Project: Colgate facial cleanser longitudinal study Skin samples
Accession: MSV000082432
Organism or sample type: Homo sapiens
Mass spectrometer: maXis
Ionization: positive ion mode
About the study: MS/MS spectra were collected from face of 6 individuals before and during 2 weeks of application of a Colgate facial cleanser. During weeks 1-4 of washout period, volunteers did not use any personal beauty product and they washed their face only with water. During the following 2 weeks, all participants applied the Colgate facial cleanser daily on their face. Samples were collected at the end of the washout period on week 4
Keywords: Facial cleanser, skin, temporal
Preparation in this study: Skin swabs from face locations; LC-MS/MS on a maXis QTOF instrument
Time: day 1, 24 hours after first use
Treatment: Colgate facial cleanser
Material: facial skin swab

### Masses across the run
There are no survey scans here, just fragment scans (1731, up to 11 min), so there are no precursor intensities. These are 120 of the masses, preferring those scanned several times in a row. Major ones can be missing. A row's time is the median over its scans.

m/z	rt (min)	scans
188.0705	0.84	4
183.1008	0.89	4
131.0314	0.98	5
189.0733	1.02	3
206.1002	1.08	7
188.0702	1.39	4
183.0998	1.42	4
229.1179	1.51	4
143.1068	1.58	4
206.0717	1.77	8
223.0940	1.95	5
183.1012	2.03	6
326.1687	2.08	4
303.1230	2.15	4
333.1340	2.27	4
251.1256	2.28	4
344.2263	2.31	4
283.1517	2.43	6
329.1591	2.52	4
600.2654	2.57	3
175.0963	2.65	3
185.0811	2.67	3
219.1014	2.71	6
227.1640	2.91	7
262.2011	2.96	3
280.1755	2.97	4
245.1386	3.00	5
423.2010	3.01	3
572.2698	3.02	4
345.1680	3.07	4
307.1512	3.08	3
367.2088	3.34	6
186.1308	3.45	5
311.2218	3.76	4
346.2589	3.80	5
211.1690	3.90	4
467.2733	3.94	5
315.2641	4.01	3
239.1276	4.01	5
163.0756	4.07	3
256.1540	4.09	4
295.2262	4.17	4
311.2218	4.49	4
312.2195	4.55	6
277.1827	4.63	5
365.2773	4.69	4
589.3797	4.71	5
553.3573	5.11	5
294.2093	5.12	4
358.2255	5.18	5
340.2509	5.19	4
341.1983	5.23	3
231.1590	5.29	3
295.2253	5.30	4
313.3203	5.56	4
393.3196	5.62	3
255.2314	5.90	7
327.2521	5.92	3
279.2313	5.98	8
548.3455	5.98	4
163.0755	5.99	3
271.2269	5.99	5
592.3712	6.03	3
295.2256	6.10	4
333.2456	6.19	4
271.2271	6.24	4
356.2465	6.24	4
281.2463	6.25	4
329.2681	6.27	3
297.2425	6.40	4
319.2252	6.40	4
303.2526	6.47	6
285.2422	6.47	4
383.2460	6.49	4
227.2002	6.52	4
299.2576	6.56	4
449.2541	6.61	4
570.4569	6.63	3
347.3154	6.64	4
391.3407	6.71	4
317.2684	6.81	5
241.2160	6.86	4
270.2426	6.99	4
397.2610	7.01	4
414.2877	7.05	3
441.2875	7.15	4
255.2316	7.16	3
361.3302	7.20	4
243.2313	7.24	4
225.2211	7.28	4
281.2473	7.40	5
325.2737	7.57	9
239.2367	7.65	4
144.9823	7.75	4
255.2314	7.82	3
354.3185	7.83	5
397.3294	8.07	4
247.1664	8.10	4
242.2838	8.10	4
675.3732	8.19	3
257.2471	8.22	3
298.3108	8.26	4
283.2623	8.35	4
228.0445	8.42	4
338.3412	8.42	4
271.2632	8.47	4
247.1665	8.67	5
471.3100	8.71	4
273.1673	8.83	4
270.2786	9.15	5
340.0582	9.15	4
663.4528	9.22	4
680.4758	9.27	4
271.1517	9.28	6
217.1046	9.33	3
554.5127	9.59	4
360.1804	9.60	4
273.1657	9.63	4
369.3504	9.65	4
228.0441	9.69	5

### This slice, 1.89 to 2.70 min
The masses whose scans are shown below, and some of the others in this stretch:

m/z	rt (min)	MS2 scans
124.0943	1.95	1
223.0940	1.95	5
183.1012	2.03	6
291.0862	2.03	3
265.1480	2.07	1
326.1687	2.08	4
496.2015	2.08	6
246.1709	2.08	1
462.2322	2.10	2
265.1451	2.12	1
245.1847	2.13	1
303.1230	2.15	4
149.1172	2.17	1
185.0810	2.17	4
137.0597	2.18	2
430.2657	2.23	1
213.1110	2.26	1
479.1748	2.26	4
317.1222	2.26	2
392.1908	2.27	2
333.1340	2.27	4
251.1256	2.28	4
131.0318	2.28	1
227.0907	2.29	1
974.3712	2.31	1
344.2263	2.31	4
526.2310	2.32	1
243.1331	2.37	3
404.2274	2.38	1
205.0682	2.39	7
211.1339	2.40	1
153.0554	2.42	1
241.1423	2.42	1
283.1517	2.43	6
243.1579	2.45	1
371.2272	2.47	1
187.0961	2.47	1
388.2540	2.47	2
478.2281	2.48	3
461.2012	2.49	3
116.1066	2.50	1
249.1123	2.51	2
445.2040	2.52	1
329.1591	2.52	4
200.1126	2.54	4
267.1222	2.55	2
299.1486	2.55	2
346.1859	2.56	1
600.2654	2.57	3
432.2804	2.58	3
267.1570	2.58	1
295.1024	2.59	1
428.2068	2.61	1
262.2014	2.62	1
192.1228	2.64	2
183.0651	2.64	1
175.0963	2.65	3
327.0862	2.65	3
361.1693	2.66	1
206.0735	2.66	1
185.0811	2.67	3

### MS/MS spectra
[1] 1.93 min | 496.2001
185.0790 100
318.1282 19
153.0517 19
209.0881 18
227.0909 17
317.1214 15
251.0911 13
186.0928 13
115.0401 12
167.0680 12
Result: [M+NH4]+ of C20H30O13; a weak lead is COc1cc(OC2OC(COC3OCC(O)C(O)C3O)C(O)C(O)C2O)cc(OC)c1OC or something close to it.

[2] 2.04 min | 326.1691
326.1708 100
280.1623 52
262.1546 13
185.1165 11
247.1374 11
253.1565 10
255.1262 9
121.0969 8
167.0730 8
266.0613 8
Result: Mass differences fit CH2O2 to 280.1623, CH2O2 + H2O to 262.1546. Tentative composition C15H24N3O5+. This scan alone may not settle the call.

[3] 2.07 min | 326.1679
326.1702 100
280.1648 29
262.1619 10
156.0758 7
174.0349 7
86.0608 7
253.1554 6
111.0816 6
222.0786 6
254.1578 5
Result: Tentative composition C15H24N3O5+. This scan alone may not settle the call.
Possible structures for C15H23N3O5 [M+H]+ (probability): O=C(O)CCCCCCCC(=O)NC(Cc1cnc[nH]1)C(=O)O (in silico), p=13%; something else, p=87%

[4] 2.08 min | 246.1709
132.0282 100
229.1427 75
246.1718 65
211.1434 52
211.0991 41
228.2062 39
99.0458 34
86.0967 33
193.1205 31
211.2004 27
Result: Tentative composition C12H24NO4+.

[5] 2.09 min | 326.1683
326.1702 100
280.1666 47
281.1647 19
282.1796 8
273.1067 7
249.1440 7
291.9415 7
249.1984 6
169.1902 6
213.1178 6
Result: Mass differences fit CO2 to 282.1796. Tentative composition C15H24N3O5+. This scan alone may not settle the call.

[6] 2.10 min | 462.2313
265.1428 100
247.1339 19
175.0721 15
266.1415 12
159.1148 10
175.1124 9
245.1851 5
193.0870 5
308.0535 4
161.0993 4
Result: Tentative composition C21H36NO10+.

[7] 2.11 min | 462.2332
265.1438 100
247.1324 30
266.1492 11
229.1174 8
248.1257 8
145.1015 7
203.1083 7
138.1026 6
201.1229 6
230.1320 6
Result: Tentative composition C21H36NO10+. This scan alone may not settle the call.

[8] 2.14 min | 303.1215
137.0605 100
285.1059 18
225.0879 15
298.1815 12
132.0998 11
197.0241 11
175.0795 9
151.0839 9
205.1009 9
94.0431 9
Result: C17H19O5+; most likely C17H18O5 as [M+H]+. No structure assigned.

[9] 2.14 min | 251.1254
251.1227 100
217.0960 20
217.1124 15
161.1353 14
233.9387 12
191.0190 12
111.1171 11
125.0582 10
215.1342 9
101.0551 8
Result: Tentative composition C12H20NaO4+. This scan alone may not settle the call.

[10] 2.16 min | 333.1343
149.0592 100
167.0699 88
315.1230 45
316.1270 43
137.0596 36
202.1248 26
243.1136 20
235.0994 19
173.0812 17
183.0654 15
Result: Mass differences fit H2O to 315.1230. Tentative composition C18H21O6+.

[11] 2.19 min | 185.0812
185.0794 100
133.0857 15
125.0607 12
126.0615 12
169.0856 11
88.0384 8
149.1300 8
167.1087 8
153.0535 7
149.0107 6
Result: Mass differences fit C2H4O2 to 125.0607. Ion formula C9H13O4+; adduct and structure open. This scan alone may not settle the call.

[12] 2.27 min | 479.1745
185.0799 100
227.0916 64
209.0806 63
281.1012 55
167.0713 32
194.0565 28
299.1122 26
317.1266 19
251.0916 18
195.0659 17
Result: Mass differences fit C6H12O6 to 299.1122. Likely Kelampayoside A, COc1cc(OC2OC(COC3OCC(O)(CO)C3O)C(O)C(O)C2O)cc(OC)c1OC or a close isomer (C20H30O13, [M+H]+). Class: Organooxygen compounds.
Possible structures for C20H30O13 [M+H]+ (probability): Kelampayoside A, COc1cc(OC2OC(COC3OCC(O)(CO)C3O)C(O)C(O)C2O)cc(OC)c1OC, p=23%; COc1cc(OC2OC(COC3OCC(O)C(O)C3O)C(O)C(O)C2O)cc(OC)c1OC, p=3%; something else, p=74%

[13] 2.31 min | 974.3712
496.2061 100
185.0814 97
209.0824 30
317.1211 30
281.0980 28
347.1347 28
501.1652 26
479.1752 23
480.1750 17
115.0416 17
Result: Appears at about the same time as scan 12, and together they fit one molecule, C20H30O13, as [M+H]+ there and [2M+NH4]+ here. Likely Kelampayoside A, COc1cc(OC2OC(COC3OCC(O)(CO)C3O)C(O)C(O)C2O)cc(OC)c1OC or a close isomer (C20H30O13, [2M+NH4]+). This ion alone may not settle the call.

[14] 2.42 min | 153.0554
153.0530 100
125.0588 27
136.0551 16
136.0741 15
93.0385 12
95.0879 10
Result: Tentative composition C8H9O3+.

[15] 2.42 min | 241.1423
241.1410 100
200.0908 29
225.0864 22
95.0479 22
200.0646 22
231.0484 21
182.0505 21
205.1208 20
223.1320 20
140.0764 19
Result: Mass differences fit H2O to 223.1320, 2 H2O to 205.1208.

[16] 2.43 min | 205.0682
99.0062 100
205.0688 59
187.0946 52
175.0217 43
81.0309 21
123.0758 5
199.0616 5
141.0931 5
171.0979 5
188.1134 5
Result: C6H14NaO6+; most likely C6H14O6 as [M+Na]+. No structure assigned. This ion alone may not settle the call.

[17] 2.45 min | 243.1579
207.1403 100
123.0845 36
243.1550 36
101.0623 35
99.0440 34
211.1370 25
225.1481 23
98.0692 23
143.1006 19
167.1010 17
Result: Mass differences fit H2O to 225.1481.

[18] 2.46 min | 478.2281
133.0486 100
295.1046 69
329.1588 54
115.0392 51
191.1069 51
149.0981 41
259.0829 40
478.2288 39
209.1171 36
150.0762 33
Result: Ion formula C21H36NO11+; adduct and structure open. Class: Fatty Acyls.

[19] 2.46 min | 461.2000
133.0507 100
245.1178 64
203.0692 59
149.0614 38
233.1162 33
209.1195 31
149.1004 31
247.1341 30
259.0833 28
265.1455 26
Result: C21H33O11+; most likely C21H32O11 as [M+H]+. No structure assigned.

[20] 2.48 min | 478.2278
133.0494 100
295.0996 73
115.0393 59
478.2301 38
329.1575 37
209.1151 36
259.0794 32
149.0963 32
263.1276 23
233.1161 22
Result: Ion formula C21H36NO11+; adduct and structure open. Class: Fatty Acyls.

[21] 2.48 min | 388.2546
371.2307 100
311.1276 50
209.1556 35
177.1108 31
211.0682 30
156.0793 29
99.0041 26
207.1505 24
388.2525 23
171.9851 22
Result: Tentative composition C16H38NO9+. This scan alone may not settle the call.

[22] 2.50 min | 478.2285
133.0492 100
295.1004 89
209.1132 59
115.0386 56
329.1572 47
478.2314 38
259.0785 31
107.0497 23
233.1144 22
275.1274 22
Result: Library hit: CC(CCc1ccc(O)cc1)OC1OC(COC2OCC(O)(CO)C2O)C(O)C(O)C1O; C21H32O11; [M+NH4]+. No standard was run, so an isomer is possible. Class: Lipids and lipid-like molecules / Fatty Acyls.

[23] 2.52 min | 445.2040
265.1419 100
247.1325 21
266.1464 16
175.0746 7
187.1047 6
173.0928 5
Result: Mass differences fit C6H12O6 to 265.1419. C21H33O10+; most likely C21H32O10 as [M+H]+. No structure assigned. This scan alone may not settle the call.
Possible structures for C21H32O10 [M+H]+ (probability): dihydrophaseic acid 4-O-glucoside, CC(C=CC1(O)C2(C)COC1(C)CC(OC1OC(CO)C(O)C(O)C1O)C2)=CC(=O)O, p=22%; something else, p=78%

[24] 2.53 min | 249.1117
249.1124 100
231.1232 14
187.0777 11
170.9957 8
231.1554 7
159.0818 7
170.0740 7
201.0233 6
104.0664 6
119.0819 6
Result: Tentative composition C14H17O4+. This scan alone may not settle the call.

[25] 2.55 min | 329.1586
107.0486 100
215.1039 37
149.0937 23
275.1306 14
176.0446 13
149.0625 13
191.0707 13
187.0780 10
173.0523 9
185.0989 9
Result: Mass differences fit C6H12O6 to 149.0937. Tentative composition C16H25O7+. This scan alone may not settle the call.

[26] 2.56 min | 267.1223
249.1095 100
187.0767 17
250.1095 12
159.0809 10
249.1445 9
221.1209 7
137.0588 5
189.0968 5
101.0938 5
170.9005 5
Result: Ion formula C14H19O5+; adduct and structure open. This scan alone may not settle the call.

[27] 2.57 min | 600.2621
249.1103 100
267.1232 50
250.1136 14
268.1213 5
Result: [M+NH4]+ of C28H38O13; a weak lead is Lyoniresinol 9'-glucoside, COc1cc(C2c3c(cc(OC)c(O)c3OC)CC(CO)C2COC2OC(CO)C(O)C(O)C2O)cc(OC)c1O or something close to it. Class: Lignan glycosides.

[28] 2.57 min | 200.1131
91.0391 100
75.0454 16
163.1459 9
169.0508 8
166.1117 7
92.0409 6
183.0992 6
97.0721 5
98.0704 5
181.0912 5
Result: Tentative composition C6H18NO6+. This scan alone may not settle the call.

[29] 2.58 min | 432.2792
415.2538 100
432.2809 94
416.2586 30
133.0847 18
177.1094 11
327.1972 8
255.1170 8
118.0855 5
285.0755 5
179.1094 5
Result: Mass differences fit NH3 to 415.2538. Tentative composition C18H42NO10+. This ion alone may not settle the call.

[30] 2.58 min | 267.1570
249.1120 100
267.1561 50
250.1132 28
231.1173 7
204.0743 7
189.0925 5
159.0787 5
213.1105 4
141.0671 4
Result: Tentative composition C15H23O4+. This scan alone may not settle the call. Much of the strong signal is not assigned to this ion.

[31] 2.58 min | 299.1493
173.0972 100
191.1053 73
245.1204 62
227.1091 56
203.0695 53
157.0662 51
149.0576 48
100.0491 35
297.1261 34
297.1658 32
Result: Tentative composition C15H23O6+. This scan alone may not settle the call.

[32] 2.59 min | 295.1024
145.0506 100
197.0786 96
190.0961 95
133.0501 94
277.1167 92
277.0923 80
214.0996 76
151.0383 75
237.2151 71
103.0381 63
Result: Mass differences fit H2O to 277.0923, C6H10O5 to 133.0501. Ion formula C11H19O9+; adduct and structure open. This scan alone may not settle the call. Much of the strong signal is not assigned to this ion.

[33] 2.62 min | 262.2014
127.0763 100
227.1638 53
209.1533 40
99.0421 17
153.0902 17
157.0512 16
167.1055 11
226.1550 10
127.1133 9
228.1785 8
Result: Ion formula C13H28NO4+; adduct and structure open.

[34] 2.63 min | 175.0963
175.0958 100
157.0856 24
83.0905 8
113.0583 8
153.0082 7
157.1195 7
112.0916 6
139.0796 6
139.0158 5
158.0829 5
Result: Mass differences fit H2O to 157.0856. C8H15O4+; most likely C8H14O4 as [M+H]+. No structure assigned.

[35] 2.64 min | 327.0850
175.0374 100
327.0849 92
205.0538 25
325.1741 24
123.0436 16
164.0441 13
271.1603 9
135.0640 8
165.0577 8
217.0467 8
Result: Tentative composition C18H15O6+.

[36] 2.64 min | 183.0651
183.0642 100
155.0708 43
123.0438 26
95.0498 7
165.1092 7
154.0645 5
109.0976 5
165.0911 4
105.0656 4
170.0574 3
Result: Mass differences fit CO to 155.0708, C2H4O2 to 123.0438. C9H11O4+; most likely C9H10O4 as [M+H]+. No structure assigned. This scan alone may not settle the call.
Possible structures for C9H10O4 [M+H]+ (probability): Syringaldehyde, COc1cc(C=O)cc(OC)c1O, p=26%; 5-hydroxy-2,4-dimethoxybenzaldehyde, COc1cc(OC)c(C=O)cc1O, p=3%; 4-hydroxy-2,5-dimethoxybenzaldehyde, COc1cc(C=O)c(OC)cc1O, p=3%; something else, p=68%

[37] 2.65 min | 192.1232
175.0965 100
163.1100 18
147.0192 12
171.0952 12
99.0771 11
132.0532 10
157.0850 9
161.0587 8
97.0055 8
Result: Appears at about the same time as scan 34, and together they fit one molecule, C8H14O4, as [M+H]+ there and [M+NH4]+ here. Mass differences fit NH3 to 175.0965. [M+NH4]+ of C8H14O4; a weak lead is Suberic acid, O=C(O)CCCCCCC(=O)O or something close to it. This scan alone may not settle the call.
Possible structures for C8H14O4 [M+NH4]+ (probability): Suberic acid, O=C(O)CCCCCCC(=O)O, p=47%; something else, p=53%

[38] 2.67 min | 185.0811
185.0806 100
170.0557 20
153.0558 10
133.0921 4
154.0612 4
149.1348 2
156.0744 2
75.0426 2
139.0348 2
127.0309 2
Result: Mass differences fit CH4O to 153.0558. C9H13O4+; most likely C9H12O4 as [M+H]+. No structure assigned. Class: Phenols. This scan alone may not settle the call.
Possible structures for C9H12O4 [M+H]+ (probability): 3,4,5-Trimethoxyphenol, COc1cc(O)cc(OC)c1OC, p=9%; 2,4,5-trimethoxyphenol, COc1cc(OC)c(OC)cc1O, p=6%; 2,3,5-trimethoxyphenol, COc1cc(O)c(OC)c(OC)c1, p=6%; 2,4,6-Trimethoxyphenol, COc1cc(OC)c(O)c(OC)c1, p=3%; ubiquinol-0, COc1c(O)cc(C)c(O)c1OC, p=3%; something else, p=73%

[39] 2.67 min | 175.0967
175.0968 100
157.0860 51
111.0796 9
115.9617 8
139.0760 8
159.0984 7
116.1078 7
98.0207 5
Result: Elutes with scan 37, and the two masses fit one molecule, C8H14O4, as [M+NH4]+ there and [M+H]+ here. The ion is then C8H15O4+.
Possible structures for C8H14O4 [M+H]+ (probability): Suberic acid, O=C(O)CCCCCCC(=O)O, p=29%; something else, p=71%

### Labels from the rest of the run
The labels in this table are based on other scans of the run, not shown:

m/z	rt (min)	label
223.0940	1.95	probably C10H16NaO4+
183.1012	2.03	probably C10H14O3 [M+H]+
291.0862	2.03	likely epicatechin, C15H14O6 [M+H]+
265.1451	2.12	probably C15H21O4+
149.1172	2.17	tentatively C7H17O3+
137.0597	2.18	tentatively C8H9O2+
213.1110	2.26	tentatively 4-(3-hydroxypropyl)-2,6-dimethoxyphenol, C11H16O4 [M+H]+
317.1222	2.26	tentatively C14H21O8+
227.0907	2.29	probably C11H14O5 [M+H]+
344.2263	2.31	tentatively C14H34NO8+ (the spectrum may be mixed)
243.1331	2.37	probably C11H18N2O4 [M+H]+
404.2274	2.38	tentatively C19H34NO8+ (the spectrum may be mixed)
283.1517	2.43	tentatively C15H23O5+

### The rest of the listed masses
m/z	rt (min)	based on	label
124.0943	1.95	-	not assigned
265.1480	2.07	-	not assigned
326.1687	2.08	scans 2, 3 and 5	tentatively C15H24N3O5+
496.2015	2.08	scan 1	tentatively COc1cc(OC2OC(COC3OCC(O)C(O)C3O)C(O)C(O)C2O)cc(OC)c1OC or an isomer, C20H30O13 [M+NH4]+
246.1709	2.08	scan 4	tentatively C12H24NO4+
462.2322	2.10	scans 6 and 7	tentatively C21H36NO10+
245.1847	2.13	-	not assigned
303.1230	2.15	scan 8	probably C17H18O5 [M+H]+
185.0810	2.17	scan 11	probably C9H13O4+
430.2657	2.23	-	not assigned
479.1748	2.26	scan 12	likely Kelampayoside A or an isomer, C20H30O13 [M+H]+
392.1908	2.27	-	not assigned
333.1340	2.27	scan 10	tentatively C18H21O6+
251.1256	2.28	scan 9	tentatively C12H20NaO4+
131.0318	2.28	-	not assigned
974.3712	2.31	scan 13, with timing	probably [2M+NH4]+ of the molecule that gives 479.1748 (likely Kelampayoside A or an isomer)
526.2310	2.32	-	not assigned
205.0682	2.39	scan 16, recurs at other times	probably C6H14O6 [M+Na]+ (perhaps background, or a peak's tail)
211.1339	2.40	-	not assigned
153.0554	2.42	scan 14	tentatively C8H9O3+
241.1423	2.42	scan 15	not assigned
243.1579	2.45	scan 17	not assigned
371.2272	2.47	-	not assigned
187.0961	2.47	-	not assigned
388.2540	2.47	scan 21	tentatively C16H38NO9+
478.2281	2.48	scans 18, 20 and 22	putatively CC(CCc1ccc(O)cc1)OC1OC(COC2OCC(O)(CO)C2O)C(O)C(O)C1O or an isomer, C21H32O11 [M+NH4]+
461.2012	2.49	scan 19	probably C21H32O11 [M+H]+
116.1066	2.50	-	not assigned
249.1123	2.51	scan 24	tentatively C14H17O4+
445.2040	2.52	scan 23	probably C21H32O10 [M+H]+
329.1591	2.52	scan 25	tentatively C16H25O7+
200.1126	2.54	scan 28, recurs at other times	tentatively C6H18NO6+ (perhaps background, or a peak's tail)
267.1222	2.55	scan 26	probably C14H19O5+
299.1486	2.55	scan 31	tentatively C15H23O6+
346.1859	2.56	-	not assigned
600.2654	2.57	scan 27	tentatively Lyoniresinol 9'-glucoside or an isomer, C28H38O13 [M+NH4]+
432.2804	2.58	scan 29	tentatively C18H42NO10+
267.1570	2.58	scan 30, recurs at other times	tentatively C15H23O4+ (the spectrum may be mixed) (perhaps background, or a peak's tail)
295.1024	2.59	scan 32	probably C11H19O9+ (the spectrum may be mixed)
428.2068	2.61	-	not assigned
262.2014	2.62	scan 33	C13H28NO4+
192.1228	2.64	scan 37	tentatively Suberic acid or an isomer, C8H14O4 [M+NH4]+
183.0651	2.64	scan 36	probably C9H10O4 [M+H]+
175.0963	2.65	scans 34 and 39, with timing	probably [M+H]+ of the molecule that gives 192.1228 (tentatively Suberic acid or an isomer)
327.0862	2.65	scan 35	tentatively C18H15O6+
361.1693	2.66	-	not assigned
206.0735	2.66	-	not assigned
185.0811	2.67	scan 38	probably C9H12O4 [M+H]+

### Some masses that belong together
- At 2.26 min, 2 masses probably come from one molecule, likely Kelampayoside A or an isomer (C20H30O13): 479.1748 [M+H]+ and 974.3712 [2M+NH4]+.
- At 2.64 min, 2 masses probably come from one molecule, tentatively Suberic acid or an isomer (C8H14O4): 192.1228 [M+NH4]+ and 175.0963 [M+H]+.